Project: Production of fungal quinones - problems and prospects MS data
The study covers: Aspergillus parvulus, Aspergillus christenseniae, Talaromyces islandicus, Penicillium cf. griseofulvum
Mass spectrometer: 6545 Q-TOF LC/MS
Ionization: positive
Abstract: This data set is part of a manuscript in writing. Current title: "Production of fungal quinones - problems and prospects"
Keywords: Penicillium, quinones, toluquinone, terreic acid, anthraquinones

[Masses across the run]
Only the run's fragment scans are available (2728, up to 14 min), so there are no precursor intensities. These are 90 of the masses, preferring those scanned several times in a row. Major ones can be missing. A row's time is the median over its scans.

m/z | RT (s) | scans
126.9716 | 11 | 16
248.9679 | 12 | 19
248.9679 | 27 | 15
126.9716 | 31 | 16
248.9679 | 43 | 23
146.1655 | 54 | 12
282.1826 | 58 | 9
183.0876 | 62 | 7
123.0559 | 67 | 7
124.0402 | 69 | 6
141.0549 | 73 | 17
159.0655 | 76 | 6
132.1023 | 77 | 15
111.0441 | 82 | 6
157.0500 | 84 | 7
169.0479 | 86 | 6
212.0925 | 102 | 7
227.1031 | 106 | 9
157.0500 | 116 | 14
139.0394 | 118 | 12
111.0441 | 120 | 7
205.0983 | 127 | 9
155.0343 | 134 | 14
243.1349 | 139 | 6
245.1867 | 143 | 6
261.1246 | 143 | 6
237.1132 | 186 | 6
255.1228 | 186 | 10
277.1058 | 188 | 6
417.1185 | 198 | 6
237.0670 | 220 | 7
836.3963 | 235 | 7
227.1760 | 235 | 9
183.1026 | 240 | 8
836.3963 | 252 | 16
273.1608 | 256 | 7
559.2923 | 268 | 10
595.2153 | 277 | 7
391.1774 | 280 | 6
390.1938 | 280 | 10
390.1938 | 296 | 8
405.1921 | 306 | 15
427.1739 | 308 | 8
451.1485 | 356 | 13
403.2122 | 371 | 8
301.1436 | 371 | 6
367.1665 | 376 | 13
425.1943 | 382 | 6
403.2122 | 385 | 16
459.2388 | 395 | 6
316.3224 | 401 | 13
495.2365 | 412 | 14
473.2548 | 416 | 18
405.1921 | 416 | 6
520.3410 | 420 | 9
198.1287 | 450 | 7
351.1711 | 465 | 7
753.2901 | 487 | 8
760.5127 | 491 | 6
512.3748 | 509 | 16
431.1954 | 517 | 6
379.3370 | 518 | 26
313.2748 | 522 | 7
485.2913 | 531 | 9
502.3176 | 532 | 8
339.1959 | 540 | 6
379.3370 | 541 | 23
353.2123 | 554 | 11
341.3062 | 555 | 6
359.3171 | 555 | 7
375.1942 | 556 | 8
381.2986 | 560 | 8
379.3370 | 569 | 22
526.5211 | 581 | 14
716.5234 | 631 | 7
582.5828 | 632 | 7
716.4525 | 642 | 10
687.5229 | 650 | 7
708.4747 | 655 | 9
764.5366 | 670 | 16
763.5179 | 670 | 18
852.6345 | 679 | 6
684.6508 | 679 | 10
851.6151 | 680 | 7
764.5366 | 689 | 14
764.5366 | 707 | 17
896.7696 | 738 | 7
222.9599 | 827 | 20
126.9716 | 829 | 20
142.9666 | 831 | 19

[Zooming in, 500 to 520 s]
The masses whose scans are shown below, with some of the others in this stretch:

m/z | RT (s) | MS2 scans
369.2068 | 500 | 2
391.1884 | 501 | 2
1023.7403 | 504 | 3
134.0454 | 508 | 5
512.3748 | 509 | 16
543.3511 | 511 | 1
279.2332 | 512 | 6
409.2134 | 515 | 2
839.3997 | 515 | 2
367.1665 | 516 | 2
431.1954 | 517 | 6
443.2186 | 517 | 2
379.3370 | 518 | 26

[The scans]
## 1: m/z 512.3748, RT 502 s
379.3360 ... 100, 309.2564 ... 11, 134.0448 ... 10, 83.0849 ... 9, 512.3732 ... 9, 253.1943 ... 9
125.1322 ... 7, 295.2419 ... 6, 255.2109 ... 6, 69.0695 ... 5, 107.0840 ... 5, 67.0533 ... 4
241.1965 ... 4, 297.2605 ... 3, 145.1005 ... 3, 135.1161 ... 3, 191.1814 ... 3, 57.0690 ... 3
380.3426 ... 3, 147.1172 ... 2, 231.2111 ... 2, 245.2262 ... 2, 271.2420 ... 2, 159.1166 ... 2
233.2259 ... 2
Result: [M+H]+ of C32H49NO4, probably 1-(ergostan-3beta-yl)-aspartate, CC(C)C(C)C=CC(C)C1CCC2C3=CC=C4CC(OC(=O)C(N)CC(=O)O)CCC4(C)C3CCC21C. Estimated probability 0.72. Class: Steroids and steroid derivatives.
Peak formulas, by exact mass:
512.3732 = C32H50NO4+ (precursor)
379.3360 = C28H43+ loss of C4H7NO4
309.2564 = C23H33+
295.2419 = C22H31+
255.2109 = C19H27+
253.1943 = C19H25+
134.0448 = C4H8NO4+
125.1322 = C9H17+
107.0840 = C8H11+
83.0849 = C6H11+
69.0695 = C5H9+
Ranked candidates for C32H49NO4 [M+H]+:
0.72 1-(ergostan-3beta-yl)-aspartate, CC(C)C(C)C=CC(C)C1CCC2C3=CC=C4CC(OC(=O)C(N)CC(=O)O)CCC4(C)C3CCC21C
0.28 none of these

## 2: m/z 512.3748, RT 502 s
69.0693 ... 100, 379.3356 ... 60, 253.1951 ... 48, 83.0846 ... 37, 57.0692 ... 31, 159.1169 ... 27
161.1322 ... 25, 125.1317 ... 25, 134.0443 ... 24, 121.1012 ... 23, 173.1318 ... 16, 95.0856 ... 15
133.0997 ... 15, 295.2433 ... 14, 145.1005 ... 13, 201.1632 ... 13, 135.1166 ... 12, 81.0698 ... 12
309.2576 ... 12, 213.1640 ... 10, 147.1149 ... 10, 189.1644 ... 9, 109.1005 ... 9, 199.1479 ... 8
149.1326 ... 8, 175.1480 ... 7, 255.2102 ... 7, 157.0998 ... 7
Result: Best ion formula, uncertain: C32H50NO4+. Estimated probability 0.76.
Peak formulas, by exact mass:
379.3356 = C28H43+ loss of C4H7NO4
309.2576 = C23H33+
255.2102 = C19H27+
253.1951 = C19H25+
213.1640 = C16H21+
201.1632 = C15H21+
199.1479 = C15H19+
189.1644 = C14H21+
175.1480 = C13H19+
173.1318 = C13H17+
161.1322 = C12H17+
159.1169 = C12H15+
157.0998 = C12H13+
149.1326 = C11H17+
145.1005 = C11H13+
135.1166 = C10H15+
134.0443 = C4H8NO4+
133.0997 = C10H13+
125.1317 = C9H17+
121.1012 = C9H13+
109.1005 = C8H13+
95.0856 = C7H11+
83.0846 = C6H11+
81.0698 = C6H9+
69.0693 = C5H9+
57.0692 = C4H9+
Ranked candidates for C32H49NO4 [M+H]+:
0.29 1-(ergostan-3beta-yl)-aspartate, CC(C)C(C)C=CC(C)C1CCC2C3=CC=C4CC(OC(=O)C(N)CC(=O)O)CCC4(C)C3CCC21C
0.71 none of these

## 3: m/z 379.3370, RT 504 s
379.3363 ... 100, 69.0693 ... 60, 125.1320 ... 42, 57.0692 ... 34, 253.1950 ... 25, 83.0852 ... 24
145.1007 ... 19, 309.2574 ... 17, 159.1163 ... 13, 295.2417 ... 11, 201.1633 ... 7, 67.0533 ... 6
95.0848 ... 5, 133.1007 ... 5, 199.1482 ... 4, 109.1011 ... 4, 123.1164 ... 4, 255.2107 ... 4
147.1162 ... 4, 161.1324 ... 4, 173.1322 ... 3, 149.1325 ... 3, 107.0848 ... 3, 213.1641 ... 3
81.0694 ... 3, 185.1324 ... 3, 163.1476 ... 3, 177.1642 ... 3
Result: [M+H-H2O]+ of C28H44O, probably Ergosterol, CC(C)C(C)C=CC(C)C1CCC2C3=CC=C4CC(O)CCC4(C)C3CCC21C. Estimated probability 0.71.
Peak formulas, by exact mass:
379.3363 = C28H43+ (precursor)
309.2574 = C23H33+ loss of C5H10
295.2417 = C22H31+ loss of C6H12
255.2107 = C19H27+ loss of C9H16
253.1950 = C19H25+ loss of C9H18
213.1641 = C16H21+ loss of C12H22
201.1633 = C15H21+ loss of C13H22
199.1482 = C15H19+ loss of C13H24
185.1324 = C14H17+ loss of C14H26
177.1642 = C13H21+
173.1322 = C13H17+
163.1476 = C12H19+
161.1324 = C12H17+
159.1163 = C12H15+
149.1325 = C11H17+
147.1162 = C11H15+
145.1007 = C11H13+
133.1007 = C10H13+
125.1320 = C9H17+
123.1164 = C9H15+
109.1011 = C8H13+
107.0848 = C8H11+
95.0848 = C7H11+
83.0852 = C6H11+
81.0694 = C6H9+
69.0693 = C5H9+
67.0533 = C5H7+
57.0692 = C4H9+
Ranked candidates for C28H44O [M+H-H2O]+:
0.71 Ergosterol, CC(C)C(C)C=CC(C)C1CCC2C3=CC=C4CC(O)CCC4(C)C3CCC21C
0.29 none of these

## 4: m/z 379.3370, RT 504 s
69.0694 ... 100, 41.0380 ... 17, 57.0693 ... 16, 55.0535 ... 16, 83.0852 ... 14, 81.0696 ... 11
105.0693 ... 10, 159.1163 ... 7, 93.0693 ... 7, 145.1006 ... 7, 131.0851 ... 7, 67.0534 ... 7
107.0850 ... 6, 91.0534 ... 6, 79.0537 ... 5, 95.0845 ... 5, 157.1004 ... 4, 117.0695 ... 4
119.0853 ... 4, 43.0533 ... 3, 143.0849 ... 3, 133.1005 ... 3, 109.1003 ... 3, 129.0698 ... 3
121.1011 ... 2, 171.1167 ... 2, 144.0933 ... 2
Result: The ion is C28H43+. Estimated probability 0.98. Class: Steroids and steroid derivatives. This scan alone may not settle the call.
Peak formulas, by exact mass:
159.1163 = C12H15+
157.1004 = C12H13+
145.1006 = C11H13+
131.0851 = C10H11+
119.0853 = C9H11+
117.0695 = C9H9+
107.0850 = C8H11+
105.0693 = C8H9+
95.0845 = C7H11+
93.0693 = C7H9+
91.0534 = C7H7+
83.0852 = C6H11+
81.0696 = C6H9+
79.0537 = C6H7+
69.0694 = C5H9+
67.0534 = C5H7+
57.0693 = C4H9+
55.0535 = C4H7+
41.0380 = C3H5+
Ranked candidates:
0.23 Ergosterol, CC(C)C(C)C=CC(C)C1CCC2C3=CC=C4CC(O)CCC4(C)C3CCC21C as [M+H-H2O]+
0.07 CC(C)C(C)C=CC(C)C1CCC2C3C(O)C=C4CC(O)CCC4(C)C3CCC12C as [M+H-2H2O]+
0.04 CC1=C(C=CC2=CCCC3(C)C2CCC3C(C)C=CC(C)C(C)C)CC(O)CC1 as [M+H-H2O]+
0.03 ergosta-7,22-diene-3beta,6beta-diol, CC(C)C(C)C=CC(C)C1CCC2C3=CC(O)C4CC(O)CCC4(C)C3CCC21C as [M+H-2H2O]+
0.63 none of these

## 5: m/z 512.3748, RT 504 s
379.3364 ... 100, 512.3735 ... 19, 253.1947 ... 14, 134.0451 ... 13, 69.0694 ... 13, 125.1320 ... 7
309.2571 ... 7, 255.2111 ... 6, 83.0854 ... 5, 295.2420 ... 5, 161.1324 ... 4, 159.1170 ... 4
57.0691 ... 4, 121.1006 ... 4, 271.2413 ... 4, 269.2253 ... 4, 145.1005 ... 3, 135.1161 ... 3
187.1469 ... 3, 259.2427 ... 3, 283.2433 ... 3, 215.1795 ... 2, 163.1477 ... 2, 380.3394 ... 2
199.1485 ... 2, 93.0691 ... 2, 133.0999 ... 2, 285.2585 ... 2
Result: [M+H]+ of C32H49NO4, probably 1-(ergostan-3beta-yl)-aspartate, CC(C)C(C)C=CC(C)C1CCC2C3=CC=C4CC(OC(=O)C(N)CC(=O)O)CCC4(C)C3CCC21C. Estimated probability 0.72. Class: Steroids and steroid derivatives.
Peak formulas, by exact mass:
512.3735 = C32H50NO4+ (precursor)
379.3364 = C28H43+ loss of C4H7NO4
309.2571 = C23H33+
295.2420 = C22H31+
255.2111 = C19H27+
253.1947 = C19H25+
161.1324 = C12H17+
159.1170 = C12H15+
134.0451 = C4H8NO4+
125.1320 = C9H17+
83.0854 = C6H11+
69.0694 = C5H9+
Ranked candidates for C32H49NO4 [M+H]+:
0.72 1-(ergostan-3beta-yl)-aspartate, CC(C)C(C)C=CC(C)C1CCC2C3=CC=C4CC(OC(=O)C(N)CC(=O)O)CCC4(C)C3CCC21C
0.28 none of these

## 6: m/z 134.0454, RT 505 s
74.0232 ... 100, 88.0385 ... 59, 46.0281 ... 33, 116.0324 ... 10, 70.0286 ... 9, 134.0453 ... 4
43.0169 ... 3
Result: Level 2: Aspartic acid | C4H7NO4 | [M+H]+ | NC(CC(=O)O)C(=O)O. Class: Carboxylic acids and derivatives.
Peak formulas, by exact mass:
134.0453 = C4H8NO4+ (precursor)
88.0385 = C3H6NO2+ loss of CH2O2
74.0232 = C2H4NO2+ loss of C2H4O2
70.0286 = C3H4NO+ loss of CH2O2 + H2O
46.0281 = CH4NO+ loss of C3H4O3
43.0169 = C2H3O+ loss of C2H5NO3

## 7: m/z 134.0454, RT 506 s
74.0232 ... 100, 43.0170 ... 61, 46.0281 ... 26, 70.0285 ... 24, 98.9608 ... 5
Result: [M+H]+ of C4H7NO4, probably Aspartic acid, NC(CC(=O)O)C(=O)O. Estimated probability 0.88.
Peak formulas, by exact mass:
74.0232 = C2H4NO2+ loss of C2H4O2
70.0285 = C3H4NO+ loss of CH2O2 + H2O
46.0281 = CH4NO+ loss of C3H4O3
43.0170 = C2H3O+ loss of C2H5NO3
Ranked candidates for C4H7NO4 [M+H]+:
0.88 Aspartic acid, NC(CC(=O)O)C(=O)O
0.12 none of these

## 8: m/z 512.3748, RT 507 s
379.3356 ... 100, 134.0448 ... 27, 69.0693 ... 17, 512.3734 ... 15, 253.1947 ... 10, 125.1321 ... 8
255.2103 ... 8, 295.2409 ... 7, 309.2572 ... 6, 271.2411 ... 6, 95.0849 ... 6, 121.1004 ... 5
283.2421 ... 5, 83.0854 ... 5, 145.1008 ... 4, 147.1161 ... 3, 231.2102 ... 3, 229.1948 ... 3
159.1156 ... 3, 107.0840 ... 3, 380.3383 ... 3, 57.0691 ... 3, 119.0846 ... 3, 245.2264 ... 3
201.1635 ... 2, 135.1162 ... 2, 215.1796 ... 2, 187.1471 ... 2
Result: [M+H]+ of C32H49NO4, probably 1-(ergostan-3beta-yl)-aspartate, CC(C)C(C)C=CC(C)C1CCC2C3=CC=C4CC(OC(=O)C(N)CC(=O)O)CCC4(C)C3CCC21C. Estimated probability 0.72. Class: Steroids and steroid derivatives.
Peak formulas, by exact mass:
512.3734 = C32H50NO4+ (precursor)
379.3356 = C28H43+ loss of C4H7NO4
309.2572 = C23H33+
295.2409 = C22H31+
283.2421 = C21H31+
271.2411 = C20H31+
255.2103 = C19H27+
253.1947 = C19H25+
145.1008 = C11H13+
134.0448 = C4H8NO4+
125.1321 = C9H17+
121.1004 = C9H13+
95.0849 = C7H11+
83.0854 = C6H11+
69.0693 = C5H9+
Ranked candidates for C32H49NO4 [M+H]+:
0.72 1-(ergostan-3beta-yl)-aspartate, CC(C)C(C)C=CC(C)C1CCC2C3=CC=C4CC(OC(=O)C(N)CC(=O)O)CCC4(C)C3CCC21C
0.28 none of these

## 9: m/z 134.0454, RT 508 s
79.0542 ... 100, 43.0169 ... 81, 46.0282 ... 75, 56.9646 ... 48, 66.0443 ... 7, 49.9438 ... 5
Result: Likely formula C4H7NO4 ([M+H]+, ion C4H8NO4+). Estimated probability 0.88.
Peak formulas, by exact mass:
46.0282 = CH4NO+ loss of C3H4O3
43.0169 = C2H3O+ loss of C2H5NO3
Ranked candidates for C4H7NO4 [M+H]+:
0.47 Aspartic acid, NC(CC(=O)O)C(=O)O
0.53 none of these

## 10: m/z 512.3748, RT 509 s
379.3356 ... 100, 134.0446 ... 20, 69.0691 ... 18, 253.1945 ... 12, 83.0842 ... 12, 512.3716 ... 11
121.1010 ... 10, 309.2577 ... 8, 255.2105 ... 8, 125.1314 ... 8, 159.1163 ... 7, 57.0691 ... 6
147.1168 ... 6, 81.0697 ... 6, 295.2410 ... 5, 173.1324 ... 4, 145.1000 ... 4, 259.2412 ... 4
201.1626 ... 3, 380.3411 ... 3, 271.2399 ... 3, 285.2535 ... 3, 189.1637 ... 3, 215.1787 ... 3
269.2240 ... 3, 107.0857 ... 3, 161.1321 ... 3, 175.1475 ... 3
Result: Best ion formula, uncertain: C32H50NO4+. Estimated probability 0.76.
Peak formulas, by exact mass:
512.3716 = C32H50NO4+ (precursor)
379.3356 = C28H43+ loss of C4H7NO4
309.2577 = C23H33+
295.2410 = C22H31+
255.2105 = C19H27+
253.1945 = C19H25+
173.1324 = C13H17+
159.1163 = C12H15+
147.1168 = C11H15+
134.0446 = C4H8NO4+
125.1314 = C9H17+
121.1010 = C9H13+
83.0842 = C6H11+
81.0697 = C6H9+
69.0691 = C5H9+
57.0691 = C4H9+
Ranked candidates for C32H49NO4 [M+H]+:
0.29 1-(ergostan-3beta-yl)-aspartate, CC(C)C(C)C=CC(C)C1CCC2C3=CC=C4CC(OC(=O)C(N)CC(=O)O)CCC4(C)C3CCC21C
0.71 none of these

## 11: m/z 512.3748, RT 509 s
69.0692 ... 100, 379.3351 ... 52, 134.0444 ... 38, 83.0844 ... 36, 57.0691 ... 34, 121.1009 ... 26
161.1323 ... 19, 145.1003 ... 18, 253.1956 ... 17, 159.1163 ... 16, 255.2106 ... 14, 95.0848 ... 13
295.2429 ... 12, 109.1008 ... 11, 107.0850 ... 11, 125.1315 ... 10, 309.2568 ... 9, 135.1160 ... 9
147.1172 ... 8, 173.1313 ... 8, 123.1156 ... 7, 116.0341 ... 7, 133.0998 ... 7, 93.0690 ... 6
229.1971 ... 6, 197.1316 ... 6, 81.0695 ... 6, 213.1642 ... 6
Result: Best ion formula, uncertain: C32H50NO4+. Estimated probability 0.76.
Peak formulas, by exact mass:
379.3351 = C28H43+ loss of C4H7NO4
309.2568 = C23H33+
295.2429 = C22H31+
255.2106 = C19H27+
253.1956 = C19H25+
213.1642 = C16H21+
197.1316 = C15H17+
173.1313 = C13H17+
161.1323 = C12H17+
159.1163 = C12H15+
147.1172 = C11H15+
145.1003 = C11H13+
135.1160 = C10H15+
134.0444 = C4H8NO4+
133.0998 = C10H13+
125.1315 = C9H17+
123.1156 = C9H15+
121.1009 = C9H13+
116.0341 = C4H6NO3+
109.1008 = C8H13+
107.0850 = C8H11+
95.0848 = C7H11+
93.0690 = C7H9+
83.0844 = C6H11+
81.0695 = C6H9+
69.0692 = C5H9+
57.0691 = C4H9+
Ranked candidates for C32H49NO4 [M+H]+:
0.29 1-(ergostan-3beta-yl)-aspartate, CC(C)C(C)C=CC(C)C1CCC2C3=CC=C4CC(OC(=O)C(N)CC(=O)O)CCC4(C)C3CCC21C
0.71 none of these

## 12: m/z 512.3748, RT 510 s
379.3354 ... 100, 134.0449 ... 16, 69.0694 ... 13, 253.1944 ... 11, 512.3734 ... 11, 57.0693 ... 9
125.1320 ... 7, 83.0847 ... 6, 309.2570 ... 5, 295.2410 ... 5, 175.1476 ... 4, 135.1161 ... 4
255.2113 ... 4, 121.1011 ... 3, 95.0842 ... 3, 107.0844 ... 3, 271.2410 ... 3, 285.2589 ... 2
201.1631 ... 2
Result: [M+H]+ of C32H49NO4, probably 1-(ergostan-3beta-yl)-aspartate, CC(C)C(C)C=CC(C)C1CCC2C3=CC=C4CC(OC(=O)C(N)CC(=O)O)CCC4(C)C3CCC21C. Estimated probability 0.73.
Peak formulas, by exact mass:
512.3734 = C32H50NO4+ (precursor)
379.3354 = C28H43+ loss of C4H7NO4
309.2570 = C23H33+
295.2410 = C22H31+
253.1944 = C19H25+
175.1476 = C13H19+
135.1161 = C10H15+
134.0449 = C4H8NO4+
125.1320 = C9H17+
83.0847 = C6H11+
69.0694 = C5H9+
57.0693 = C4H9+
Ranked candidates for C32H49NO4 [M+H]+:
0.73 1-(ergostan-3beta-yl)-aspartate, CC(C)C(C)C=CC(C)C1CCC2C3=CC=C4CC(OC(=O)C(N)CC(=O)O)CCC4(C)C3CCC21C
0.27 none of these

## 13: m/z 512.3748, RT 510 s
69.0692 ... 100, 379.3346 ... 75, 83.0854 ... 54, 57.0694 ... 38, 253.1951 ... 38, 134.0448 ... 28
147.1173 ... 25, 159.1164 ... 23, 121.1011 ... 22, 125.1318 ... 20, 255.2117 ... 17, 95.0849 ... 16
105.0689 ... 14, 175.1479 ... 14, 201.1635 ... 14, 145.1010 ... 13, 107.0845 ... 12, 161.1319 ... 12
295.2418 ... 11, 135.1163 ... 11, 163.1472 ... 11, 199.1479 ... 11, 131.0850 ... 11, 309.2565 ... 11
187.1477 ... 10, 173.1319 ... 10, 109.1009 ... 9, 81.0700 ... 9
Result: Best ion formula, uncertain: C32H50NO4+. Estimated probability 0.76.
Peak formulas, by exact mass:
379.3346 = C28H43+ loss of C4H7NO4
309.2565 = C23H33+
295.2418 = C22H31+
253.1951 = C19H25+
201.1635 = C15H21+
199.1479 = C15H19+
187.1477 = C14H19+
175.1479 = C13H19+
173.1319 = C13H17+
163.1472 = C12H19+
161.1319 = C12H17+
159.1164 = C12H15+
147.1173 = C11H15+
145.1010 = C11H13+
135.1163 = C10H15+
134.0448 = C4H8NO4+
131.0850 = C10H11+
125.1318 = C9H17+
121.1011 = C9H13+
109.1009 = C8H13+
107.0845 = C8H11+
105.0689 = C8H9+
95.0849 = C7H11+
83.0854 = C6H11+
81.0700 = C6H9+
69.0692 = C5H9+
57.0694 = C4H9+
Ranked candidates for C32H49NO4 [M+H]+:
0.29 1-(ergostan-3beta-yl)-aspartate, CC(C)C(C)C=CC(C)C1CCC2C3=CC=C4CC(OC(=O)C(N)CC(=O)O)CCC4(C)C3CCC21C
0.71 none of these

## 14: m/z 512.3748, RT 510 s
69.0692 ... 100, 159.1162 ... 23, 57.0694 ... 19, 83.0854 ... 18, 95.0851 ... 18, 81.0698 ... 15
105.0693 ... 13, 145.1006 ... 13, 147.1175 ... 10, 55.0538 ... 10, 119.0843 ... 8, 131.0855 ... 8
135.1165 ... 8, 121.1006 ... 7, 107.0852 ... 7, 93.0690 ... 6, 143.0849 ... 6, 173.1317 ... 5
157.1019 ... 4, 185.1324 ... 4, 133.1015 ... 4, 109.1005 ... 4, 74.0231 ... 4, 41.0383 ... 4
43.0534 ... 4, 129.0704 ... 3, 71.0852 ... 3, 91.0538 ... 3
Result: The ion is C32H50NO4+. Estimated probability 0.96. Class: Steroids and steroid derivatives.
Peak formulas, by exact mass:
185.1324 = C14H17+
173.1317 = C13H17+
159.1162 = C12H15+
145.1006 = C11H13+
143.0849 = C11H11+
135.1165 = C10H15+
133.1015 = C10H13+
131.0855 = C10H11+
121.1006 = C9H13+
119.0843 = C9H11+
109.1005 = C8H13+
107.0852 = C8H11+
105.0693 = C8H9+
95.0851 = C7H11+
93.0690 = C7H9+
83.0854 = C6H11+
81.0698 = C6H9+
69.0692 = C5H9+
57.0694 = C4H9+
55.0538 = C4H7+

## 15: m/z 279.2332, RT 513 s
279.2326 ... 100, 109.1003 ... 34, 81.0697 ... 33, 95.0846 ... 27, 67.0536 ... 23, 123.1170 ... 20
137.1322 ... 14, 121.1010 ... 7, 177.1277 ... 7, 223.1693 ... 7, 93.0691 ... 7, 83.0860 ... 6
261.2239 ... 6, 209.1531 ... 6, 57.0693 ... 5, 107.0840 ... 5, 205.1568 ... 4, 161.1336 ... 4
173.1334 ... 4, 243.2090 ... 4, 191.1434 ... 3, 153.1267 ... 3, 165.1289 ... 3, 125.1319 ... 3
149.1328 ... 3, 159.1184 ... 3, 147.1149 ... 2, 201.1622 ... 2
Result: The ion is C18H31O2+. Estimated probability 1.00. Class: Fatty Acyls.
Peak formulas, by exact mass:
279.2326 = C18H31O2+ (precursor)
243.2090 = C18H27+ loss of 2 H2O
223.1693 = C14H23O2+ loss of C4H8
209.1531 = C13H21O2+ loss of C5H10
205.1568 = C14H21O+ loss of C4H10O
201.1622 = C15H21+
191.1434 = C13H19O+ loss of C5H12O
177.1277 = C12H17O+ loss of C6H14O
153.1267 = C10H17O+ loss of C8H14O
149.1328 = C11H17+ loss of C7H14O2
137.1322 = C10H17+ loss of C8H14O2
125.1319 = C9H17+ loss of C9H14O2
123.1170 = C9H15+ loss of C9H16O2
121.1010 = C9H13+ loss of C9H18O2
109.1003 = C8H13+ loss of C10H18O2
107.0840 = C8H11+ loss of C10H20O2
95.0846 = C7H11+ loss of C11H20O2
93.0691 = C7H9+ loss of C11H22O2
83.0860 = C6H11+ loss of C12H20O2
81.0697 = C6H9+ loss of C12H22O2
67.0536 = C5H7+
57.0693 = C4H9+

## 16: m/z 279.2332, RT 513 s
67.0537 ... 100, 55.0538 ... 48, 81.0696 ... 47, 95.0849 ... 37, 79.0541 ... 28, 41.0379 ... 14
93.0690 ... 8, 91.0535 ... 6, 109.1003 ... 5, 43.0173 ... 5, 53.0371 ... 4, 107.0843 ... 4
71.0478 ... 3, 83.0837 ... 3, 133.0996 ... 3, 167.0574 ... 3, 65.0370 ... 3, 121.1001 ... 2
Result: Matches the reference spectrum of FA 18:3: C18H30O2, ion [M+H]+.
Peak formulas, by exact mass:
109.1003 = C8H13+ loss of C10H18O2
95.0849 = C7H11+ loss of C11H20O2
93.0690 = C7H9+ loss of C11H22O2
81.0696 = C6H9+ loss of C12H22O2
79.0541 = C6H7+
67.0537 = C5H7+
55.0538 = C4H7+

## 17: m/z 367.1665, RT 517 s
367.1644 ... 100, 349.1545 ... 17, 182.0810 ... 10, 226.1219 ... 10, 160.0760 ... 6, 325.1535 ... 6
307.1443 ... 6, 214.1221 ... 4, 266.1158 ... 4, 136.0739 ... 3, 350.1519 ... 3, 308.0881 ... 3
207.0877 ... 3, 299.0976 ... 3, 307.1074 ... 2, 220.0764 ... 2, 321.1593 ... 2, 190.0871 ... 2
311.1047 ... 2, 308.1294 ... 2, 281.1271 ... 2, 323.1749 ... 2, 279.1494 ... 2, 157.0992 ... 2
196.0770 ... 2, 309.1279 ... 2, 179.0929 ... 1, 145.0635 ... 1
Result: Likely formula C21H22N2O4 ([M+H]+, ion C21H23N2O4+). Estimated probability 0.92.
Peak formulas, by exact mass:
367.1644 = C21H23N2O4+ (precursor)
349.1545 = C21H21N2O3+ loss of H2O
325.1535 = C19H21N2O3+ loss of C2H2O
323.1749 = C20H23N2O2+ loss of CO2
321.1593 = C20H21N2O2+ loss of CH2O2
307.1443 = C19H19N2O2+ loss of C2H4O2
307.1074 = C18H15N2O3+ loss of C3H8O
281.1271 = C17H17N2O2+ loss of C4H6O2
279.1494 = C18H19N2O+ loss of C3H4O3
266.1158 = C17H16NO2+ loss of C4H7NO2
226.1219 = C15H16NO+ loss of C6H7NO3
220.0764 = C15H10NO+ loss of C6H13NO3
214.1221 = C14H16NO+ loss of C7H7NO3
207.0877 = C11H13NO3+•
182.0810 = C9H12NO3+ loss of C12H11NO
160.0760 = C10H10NO+
145.0635 = C10H9O+

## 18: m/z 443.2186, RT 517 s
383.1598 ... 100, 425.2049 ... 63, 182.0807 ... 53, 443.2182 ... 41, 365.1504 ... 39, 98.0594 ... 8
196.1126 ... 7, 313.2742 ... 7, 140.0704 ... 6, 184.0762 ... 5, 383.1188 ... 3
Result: The ion is C24H31N2O6+. Estimated probability 0.96.
Peak formulas, by exact mass:
443.2182 = C24H31N2O6+ (precursor)
425.2049 = C24H29N2O5+ loss of H2O
383.1598 = C21H23N2O5+ loss of C3H8O
365.1504 = C21H21N2O4+
196.1126 = C14H14N+
184.0762 = C12H10NO+
182.0807 = C9H12NO3+
140.0704 = C7H10NO2+
98.0594 = C5H8NO+

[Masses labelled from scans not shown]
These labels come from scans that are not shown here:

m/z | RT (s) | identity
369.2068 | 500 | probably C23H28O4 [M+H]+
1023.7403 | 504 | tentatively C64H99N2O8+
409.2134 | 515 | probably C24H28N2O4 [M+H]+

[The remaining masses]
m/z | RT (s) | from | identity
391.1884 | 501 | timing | probably [M+Na]+ of the molecule that gives 369.2068 (C23H28O4)
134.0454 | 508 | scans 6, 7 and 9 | putatively Aspartic acid, C4H7NO4 [M+H]+
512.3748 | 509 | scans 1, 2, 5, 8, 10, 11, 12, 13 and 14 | likely 1-(ergostan-3beta-yl)-aspartate, C32H49NO4 [M+H]+
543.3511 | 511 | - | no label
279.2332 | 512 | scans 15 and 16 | putatively FA 18:3, C18H30O2 [M+H]+
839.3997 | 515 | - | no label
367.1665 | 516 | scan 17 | probably C21H22N2O4 [M+H]+
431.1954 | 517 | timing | probably [M+Na]+ of the molecule that gives 409.2134 (C24H28N2O4)
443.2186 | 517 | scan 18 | C24H31N2O6+
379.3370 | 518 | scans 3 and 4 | likely Ergosterol, C28H44O [M+H-H2O]+

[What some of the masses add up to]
- At 500 s, 2 masses probably come from one molecule, C23H28O4: 369.2068 [M+H]+ and 391.1884 [M+Na]+.
- At 515 s, 2 masses probably come from one molecule, C24H28N2O4: 409.2134 [M+H]+ and 431.1954 [M+Na]+.